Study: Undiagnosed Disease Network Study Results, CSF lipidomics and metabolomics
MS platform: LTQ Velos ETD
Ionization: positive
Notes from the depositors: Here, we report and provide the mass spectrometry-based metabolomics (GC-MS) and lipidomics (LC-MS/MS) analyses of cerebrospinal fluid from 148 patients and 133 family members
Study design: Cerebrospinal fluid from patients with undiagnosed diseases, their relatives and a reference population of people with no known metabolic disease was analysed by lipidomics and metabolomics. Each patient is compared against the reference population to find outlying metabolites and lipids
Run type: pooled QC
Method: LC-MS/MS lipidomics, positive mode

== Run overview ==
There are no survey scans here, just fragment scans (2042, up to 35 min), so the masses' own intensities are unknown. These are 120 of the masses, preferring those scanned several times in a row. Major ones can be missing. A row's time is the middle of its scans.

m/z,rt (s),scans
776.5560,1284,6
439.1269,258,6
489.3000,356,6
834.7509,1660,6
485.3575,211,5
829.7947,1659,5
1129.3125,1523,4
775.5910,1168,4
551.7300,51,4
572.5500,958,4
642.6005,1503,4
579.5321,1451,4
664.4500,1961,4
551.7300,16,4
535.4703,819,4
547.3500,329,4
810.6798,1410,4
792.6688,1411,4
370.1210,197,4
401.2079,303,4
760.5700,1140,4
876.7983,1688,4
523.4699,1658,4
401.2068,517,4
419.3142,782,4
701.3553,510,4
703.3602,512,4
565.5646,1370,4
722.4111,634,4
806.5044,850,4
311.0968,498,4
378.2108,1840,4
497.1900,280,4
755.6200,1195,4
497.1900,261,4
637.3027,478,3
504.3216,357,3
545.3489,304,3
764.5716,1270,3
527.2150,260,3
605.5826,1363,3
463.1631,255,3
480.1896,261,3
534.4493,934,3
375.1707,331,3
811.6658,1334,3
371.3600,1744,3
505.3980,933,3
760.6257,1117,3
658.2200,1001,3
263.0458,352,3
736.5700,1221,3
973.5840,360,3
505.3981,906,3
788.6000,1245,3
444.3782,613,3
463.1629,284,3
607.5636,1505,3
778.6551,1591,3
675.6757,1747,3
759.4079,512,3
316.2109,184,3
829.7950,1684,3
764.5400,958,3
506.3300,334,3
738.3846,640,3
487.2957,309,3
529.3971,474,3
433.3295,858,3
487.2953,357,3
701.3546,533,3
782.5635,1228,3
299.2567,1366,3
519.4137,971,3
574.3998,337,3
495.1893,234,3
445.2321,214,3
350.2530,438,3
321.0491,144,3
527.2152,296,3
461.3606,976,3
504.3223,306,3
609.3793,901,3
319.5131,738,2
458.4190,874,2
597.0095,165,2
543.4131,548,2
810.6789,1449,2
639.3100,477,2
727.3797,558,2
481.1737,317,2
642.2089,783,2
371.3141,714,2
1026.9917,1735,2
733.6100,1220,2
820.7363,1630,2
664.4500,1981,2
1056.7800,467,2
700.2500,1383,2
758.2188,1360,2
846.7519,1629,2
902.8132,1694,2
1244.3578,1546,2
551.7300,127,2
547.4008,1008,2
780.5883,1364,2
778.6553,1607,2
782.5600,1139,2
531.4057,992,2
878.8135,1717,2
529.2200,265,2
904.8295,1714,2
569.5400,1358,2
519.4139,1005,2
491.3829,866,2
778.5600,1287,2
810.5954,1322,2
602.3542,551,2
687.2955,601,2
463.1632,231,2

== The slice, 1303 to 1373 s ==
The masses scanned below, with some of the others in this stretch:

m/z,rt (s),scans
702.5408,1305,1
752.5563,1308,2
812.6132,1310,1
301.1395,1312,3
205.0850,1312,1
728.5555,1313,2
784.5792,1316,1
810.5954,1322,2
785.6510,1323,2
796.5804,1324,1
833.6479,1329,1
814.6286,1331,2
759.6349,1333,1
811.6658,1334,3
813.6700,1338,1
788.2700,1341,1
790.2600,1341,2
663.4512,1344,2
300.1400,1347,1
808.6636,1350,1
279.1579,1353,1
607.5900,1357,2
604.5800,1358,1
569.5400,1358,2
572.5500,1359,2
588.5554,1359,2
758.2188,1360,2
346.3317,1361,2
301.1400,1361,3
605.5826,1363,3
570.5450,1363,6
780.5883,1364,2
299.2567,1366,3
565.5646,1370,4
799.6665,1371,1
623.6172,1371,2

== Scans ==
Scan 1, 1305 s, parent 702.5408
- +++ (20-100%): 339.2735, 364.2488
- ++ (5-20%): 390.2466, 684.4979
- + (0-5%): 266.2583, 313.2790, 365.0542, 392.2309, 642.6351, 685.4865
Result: C39H77NO7P+; most likely C39H76NO7P as [M+H]+. No structure assigned. A better scan would help confirm this.

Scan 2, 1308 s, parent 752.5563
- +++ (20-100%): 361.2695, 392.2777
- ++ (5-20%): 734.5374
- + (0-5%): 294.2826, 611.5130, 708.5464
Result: Tentative composition C43H79NO7P+.

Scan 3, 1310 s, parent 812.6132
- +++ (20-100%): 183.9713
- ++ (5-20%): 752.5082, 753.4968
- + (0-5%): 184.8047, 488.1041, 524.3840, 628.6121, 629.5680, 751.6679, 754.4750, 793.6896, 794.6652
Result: Tentative composition C46H87NO8P+. Some main peaks are unassigned, so the spectrum may be mixed.

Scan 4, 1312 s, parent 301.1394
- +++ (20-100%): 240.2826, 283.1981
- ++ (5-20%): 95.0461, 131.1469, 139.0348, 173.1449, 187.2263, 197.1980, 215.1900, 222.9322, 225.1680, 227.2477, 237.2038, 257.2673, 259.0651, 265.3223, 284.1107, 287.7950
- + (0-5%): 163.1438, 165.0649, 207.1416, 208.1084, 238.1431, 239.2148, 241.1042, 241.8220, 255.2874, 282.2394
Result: Tentative composition C16H22NaO4+. A better scan would help confirm this.

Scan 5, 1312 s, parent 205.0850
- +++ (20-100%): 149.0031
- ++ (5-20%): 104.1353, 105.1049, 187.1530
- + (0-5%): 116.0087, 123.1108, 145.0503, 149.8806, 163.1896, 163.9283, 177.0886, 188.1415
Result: Tentative composition C12H13O3+. A better scan would help confirm this. Some main peaks are unassigned, so the spectrum may be mixed.

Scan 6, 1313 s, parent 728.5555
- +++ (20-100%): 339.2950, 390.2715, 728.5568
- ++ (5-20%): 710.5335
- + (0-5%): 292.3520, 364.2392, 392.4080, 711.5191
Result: Ion formula C41H79NO7P+; adduct and structure open. A better scan would help confirm this.

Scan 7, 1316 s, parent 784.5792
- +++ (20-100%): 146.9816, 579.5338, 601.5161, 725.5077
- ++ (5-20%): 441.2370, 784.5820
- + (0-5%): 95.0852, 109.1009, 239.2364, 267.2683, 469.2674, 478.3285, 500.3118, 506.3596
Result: Mass differences fit C3H9N to 725.5077. Fragment formulas: 725.5077 C39H75NaO8P+, 579.5338 C37H71O4+, 441.2370 C21H39NaO6P+, 146.9816 C2H5NaO4P+. Tentative composition C42H84NNaO8P+.

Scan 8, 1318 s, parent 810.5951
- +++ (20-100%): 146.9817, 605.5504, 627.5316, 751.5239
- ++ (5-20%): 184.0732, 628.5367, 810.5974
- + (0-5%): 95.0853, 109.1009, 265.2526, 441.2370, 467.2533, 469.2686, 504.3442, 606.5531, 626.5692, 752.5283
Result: Mass differences fit C3H9N to 751.5239. Ion formula C44H86NNaO8P+; adduct and structure open. A better scan would help confirm this.

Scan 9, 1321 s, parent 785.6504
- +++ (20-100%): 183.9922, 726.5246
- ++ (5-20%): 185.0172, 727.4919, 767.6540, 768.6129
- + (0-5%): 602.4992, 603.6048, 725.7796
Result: A weak lead: SM 40:2;O2, C45H89N2O6P, [M+H]+. A better scan would help confirm this.

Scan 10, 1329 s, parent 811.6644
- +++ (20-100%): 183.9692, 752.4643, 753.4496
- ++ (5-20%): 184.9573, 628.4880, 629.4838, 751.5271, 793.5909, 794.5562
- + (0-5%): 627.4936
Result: Tentative composition C47H92N2O6P+. A better scan would help confirm this. Some main peaks are unassigned, so the spectrum may be mixed.

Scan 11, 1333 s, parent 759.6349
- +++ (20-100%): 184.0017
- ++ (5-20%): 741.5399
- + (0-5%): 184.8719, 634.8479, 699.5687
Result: Tentative composition C43H88N2O6P+.

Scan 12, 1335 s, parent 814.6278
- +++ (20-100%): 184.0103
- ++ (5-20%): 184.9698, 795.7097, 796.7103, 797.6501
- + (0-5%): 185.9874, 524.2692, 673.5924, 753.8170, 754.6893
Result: Tentative composition C46H89NO8P+. A better scan would help confirm this.

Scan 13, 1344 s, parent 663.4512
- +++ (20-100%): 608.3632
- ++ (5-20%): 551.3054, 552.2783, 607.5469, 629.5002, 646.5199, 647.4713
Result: Ion formula C42H64O4P+; adduct and structure open. A better scan would help confirm this. Some main peaks are unassigned, so the spectrum may be mixed.

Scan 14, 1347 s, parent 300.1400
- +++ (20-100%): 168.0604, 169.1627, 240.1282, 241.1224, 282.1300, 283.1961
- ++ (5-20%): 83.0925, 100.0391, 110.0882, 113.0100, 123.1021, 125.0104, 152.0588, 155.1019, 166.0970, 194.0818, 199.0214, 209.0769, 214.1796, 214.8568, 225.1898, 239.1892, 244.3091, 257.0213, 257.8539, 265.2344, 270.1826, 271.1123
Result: Mass differences fit H2O to 282.1300. Small ions: 100.0391 C4H6NO2+.

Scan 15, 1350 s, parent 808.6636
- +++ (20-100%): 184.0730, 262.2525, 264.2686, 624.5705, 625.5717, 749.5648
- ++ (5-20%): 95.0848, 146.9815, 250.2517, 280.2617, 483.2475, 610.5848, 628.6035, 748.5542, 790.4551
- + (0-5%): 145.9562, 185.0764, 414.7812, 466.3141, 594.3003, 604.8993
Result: Assigned product ions: 264.2686 C18H34N+, 262.2525 C18H32N+, 250.2517 C17H32N+. A weak lead: HexCer 42:3;O2, C48H89NO8, [M+H]+.

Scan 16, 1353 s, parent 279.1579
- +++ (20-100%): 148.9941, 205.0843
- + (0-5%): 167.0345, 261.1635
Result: Ion formula C16H23O4+; adduct and structure open. A better scan would help confirm this.

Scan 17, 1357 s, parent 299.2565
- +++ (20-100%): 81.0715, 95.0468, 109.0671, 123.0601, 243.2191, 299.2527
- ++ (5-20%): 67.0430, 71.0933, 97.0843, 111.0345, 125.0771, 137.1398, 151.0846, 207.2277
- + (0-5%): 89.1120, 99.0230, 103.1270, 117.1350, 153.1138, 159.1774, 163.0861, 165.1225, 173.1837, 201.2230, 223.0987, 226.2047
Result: Ion formula C18H35O3+; adduct and structure open. A better scan would help confirm this. Some main peaks are unassigned, so the spectrum may be mixed.

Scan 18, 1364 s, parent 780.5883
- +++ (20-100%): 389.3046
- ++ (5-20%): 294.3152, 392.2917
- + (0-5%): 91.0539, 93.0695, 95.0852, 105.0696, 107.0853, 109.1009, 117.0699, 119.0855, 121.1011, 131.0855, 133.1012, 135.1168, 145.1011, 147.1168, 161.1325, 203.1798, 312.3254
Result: Assigned ions: 392.2917 C20H43NO4P+, 389.3046 C25H41O3+, 294.3152 C20H40N+, 121.1011 C9H13+, 95.0852 C7H11+. Ion formula C45H83NO7P+; adduct and structure open.

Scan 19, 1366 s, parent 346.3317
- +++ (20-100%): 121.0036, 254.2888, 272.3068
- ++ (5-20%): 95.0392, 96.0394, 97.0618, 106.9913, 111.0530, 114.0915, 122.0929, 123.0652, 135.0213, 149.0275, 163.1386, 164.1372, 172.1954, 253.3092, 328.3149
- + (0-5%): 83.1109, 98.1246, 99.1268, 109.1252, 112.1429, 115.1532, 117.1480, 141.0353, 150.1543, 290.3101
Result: Small ions: 123.0652 C4H11O4+, 114.0915 C6H12NO+.

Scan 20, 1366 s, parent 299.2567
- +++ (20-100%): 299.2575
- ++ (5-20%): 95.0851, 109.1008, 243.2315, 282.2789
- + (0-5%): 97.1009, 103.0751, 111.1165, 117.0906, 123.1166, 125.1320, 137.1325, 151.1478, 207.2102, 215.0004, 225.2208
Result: Fragment formulas: 243.2315 C15H31O2+, 109.1008 C8H13+, 95.0851 C7H11+. A weak lead: MG 15:0, C18H36O4, [M+H-H2O]+.

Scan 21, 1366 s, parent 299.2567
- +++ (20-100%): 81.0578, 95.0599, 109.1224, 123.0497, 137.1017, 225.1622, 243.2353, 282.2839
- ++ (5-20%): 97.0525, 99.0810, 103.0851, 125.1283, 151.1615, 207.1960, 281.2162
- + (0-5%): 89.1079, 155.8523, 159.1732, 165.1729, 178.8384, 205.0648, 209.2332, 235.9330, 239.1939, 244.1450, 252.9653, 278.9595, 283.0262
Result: Ion formula C18H35O3+; adduct and structure open. A better scan would help confirm this. Some main peaks are unassigned, so the spectrum may be mixed.

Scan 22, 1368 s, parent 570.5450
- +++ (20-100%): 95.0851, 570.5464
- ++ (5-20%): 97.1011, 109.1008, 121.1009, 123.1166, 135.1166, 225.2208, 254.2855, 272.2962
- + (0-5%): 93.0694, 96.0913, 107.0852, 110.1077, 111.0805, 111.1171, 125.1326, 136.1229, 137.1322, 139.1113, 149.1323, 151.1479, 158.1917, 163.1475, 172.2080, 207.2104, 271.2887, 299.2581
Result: Small ions: 135.1166 C10H15+, 123.1166 C9H15+, 121.1009 C9H13+, 109.1008 C8H13+, 95.0851 C7H11+.

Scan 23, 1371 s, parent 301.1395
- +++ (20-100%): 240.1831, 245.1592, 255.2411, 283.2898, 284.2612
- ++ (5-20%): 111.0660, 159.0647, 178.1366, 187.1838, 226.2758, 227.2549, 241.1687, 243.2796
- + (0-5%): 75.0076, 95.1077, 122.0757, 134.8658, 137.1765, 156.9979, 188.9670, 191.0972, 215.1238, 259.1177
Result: Ion formula C16H22NaO4+; adduct and structure open. This ion alone may not settle the call.

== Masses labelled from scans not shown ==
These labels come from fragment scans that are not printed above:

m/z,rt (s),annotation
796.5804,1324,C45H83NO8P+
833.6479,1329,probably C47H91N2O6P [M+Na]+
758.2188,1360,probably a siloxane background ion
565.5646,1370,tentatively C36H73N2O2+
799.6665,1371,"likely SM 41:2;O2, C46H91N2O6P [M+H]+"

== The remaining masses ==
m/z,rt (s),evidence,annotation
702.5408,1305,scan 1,probably C39H76NO7P [M+H]+
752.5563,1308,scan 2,tentatively C43H79NO7P+
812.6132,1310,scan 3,tentatively C46H87NO8P+ (the spectrum may be mixed)
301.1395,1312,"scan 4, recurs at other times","tentatively C16H22NaO4+ (perhaps background, or a peak's tail)"
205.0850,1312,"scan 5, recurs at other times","tentatively C12H13O3+ (the spectrum may be mixed) (perhaps background, or a peak's tail)"
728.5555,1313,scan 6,probably C41H79NO7P+
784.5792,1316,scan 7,tentatively C42H84NNaO8P+
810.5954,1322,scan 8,probably C44H86NNaO8P+
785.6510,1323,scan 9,"tentatively SM 40:2;O2, C45H89N2O6P [M+H]+"
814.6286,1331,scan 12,tentatively C46H89NO8P+
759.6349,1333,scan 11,tentatively C43H88N2O6P+
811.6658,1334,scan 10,tentatively C47H92N2O6P+ (the spectrum may be mixed)
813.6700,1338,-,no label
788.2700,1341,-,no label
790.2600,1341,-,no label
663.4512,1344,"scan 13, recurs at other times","probably C42H64O4P+ (the spectrum may be mixed) (perhaps background, or a peak's tail)"
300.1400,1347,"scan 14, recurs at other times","no label (perhaps background, or a peak's tail)"
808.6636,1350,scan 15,"tentatively HexCer 42:3;O2, C48H89NO8 [M+H]+"
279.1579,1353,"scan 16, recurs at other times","probably C16H23O4+ (perhaps background, or a peak's tail)"
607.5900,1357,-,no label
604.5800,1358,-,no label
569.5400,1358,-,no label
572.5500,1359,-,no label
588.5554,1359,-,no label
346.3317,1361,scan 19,no label
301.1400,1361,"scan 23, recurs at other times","probably C16H22NaO4+ (perhaps background, or a peak's tail)"
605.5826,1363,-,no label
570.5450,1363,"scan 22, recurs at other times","no label (perhaps background, or a peak's tail)"
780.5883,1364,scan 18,C45H83NO7P+
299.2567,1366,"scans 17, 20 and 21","tentatively MG 15:0, C18H36O4 [M+H-H2O]+"
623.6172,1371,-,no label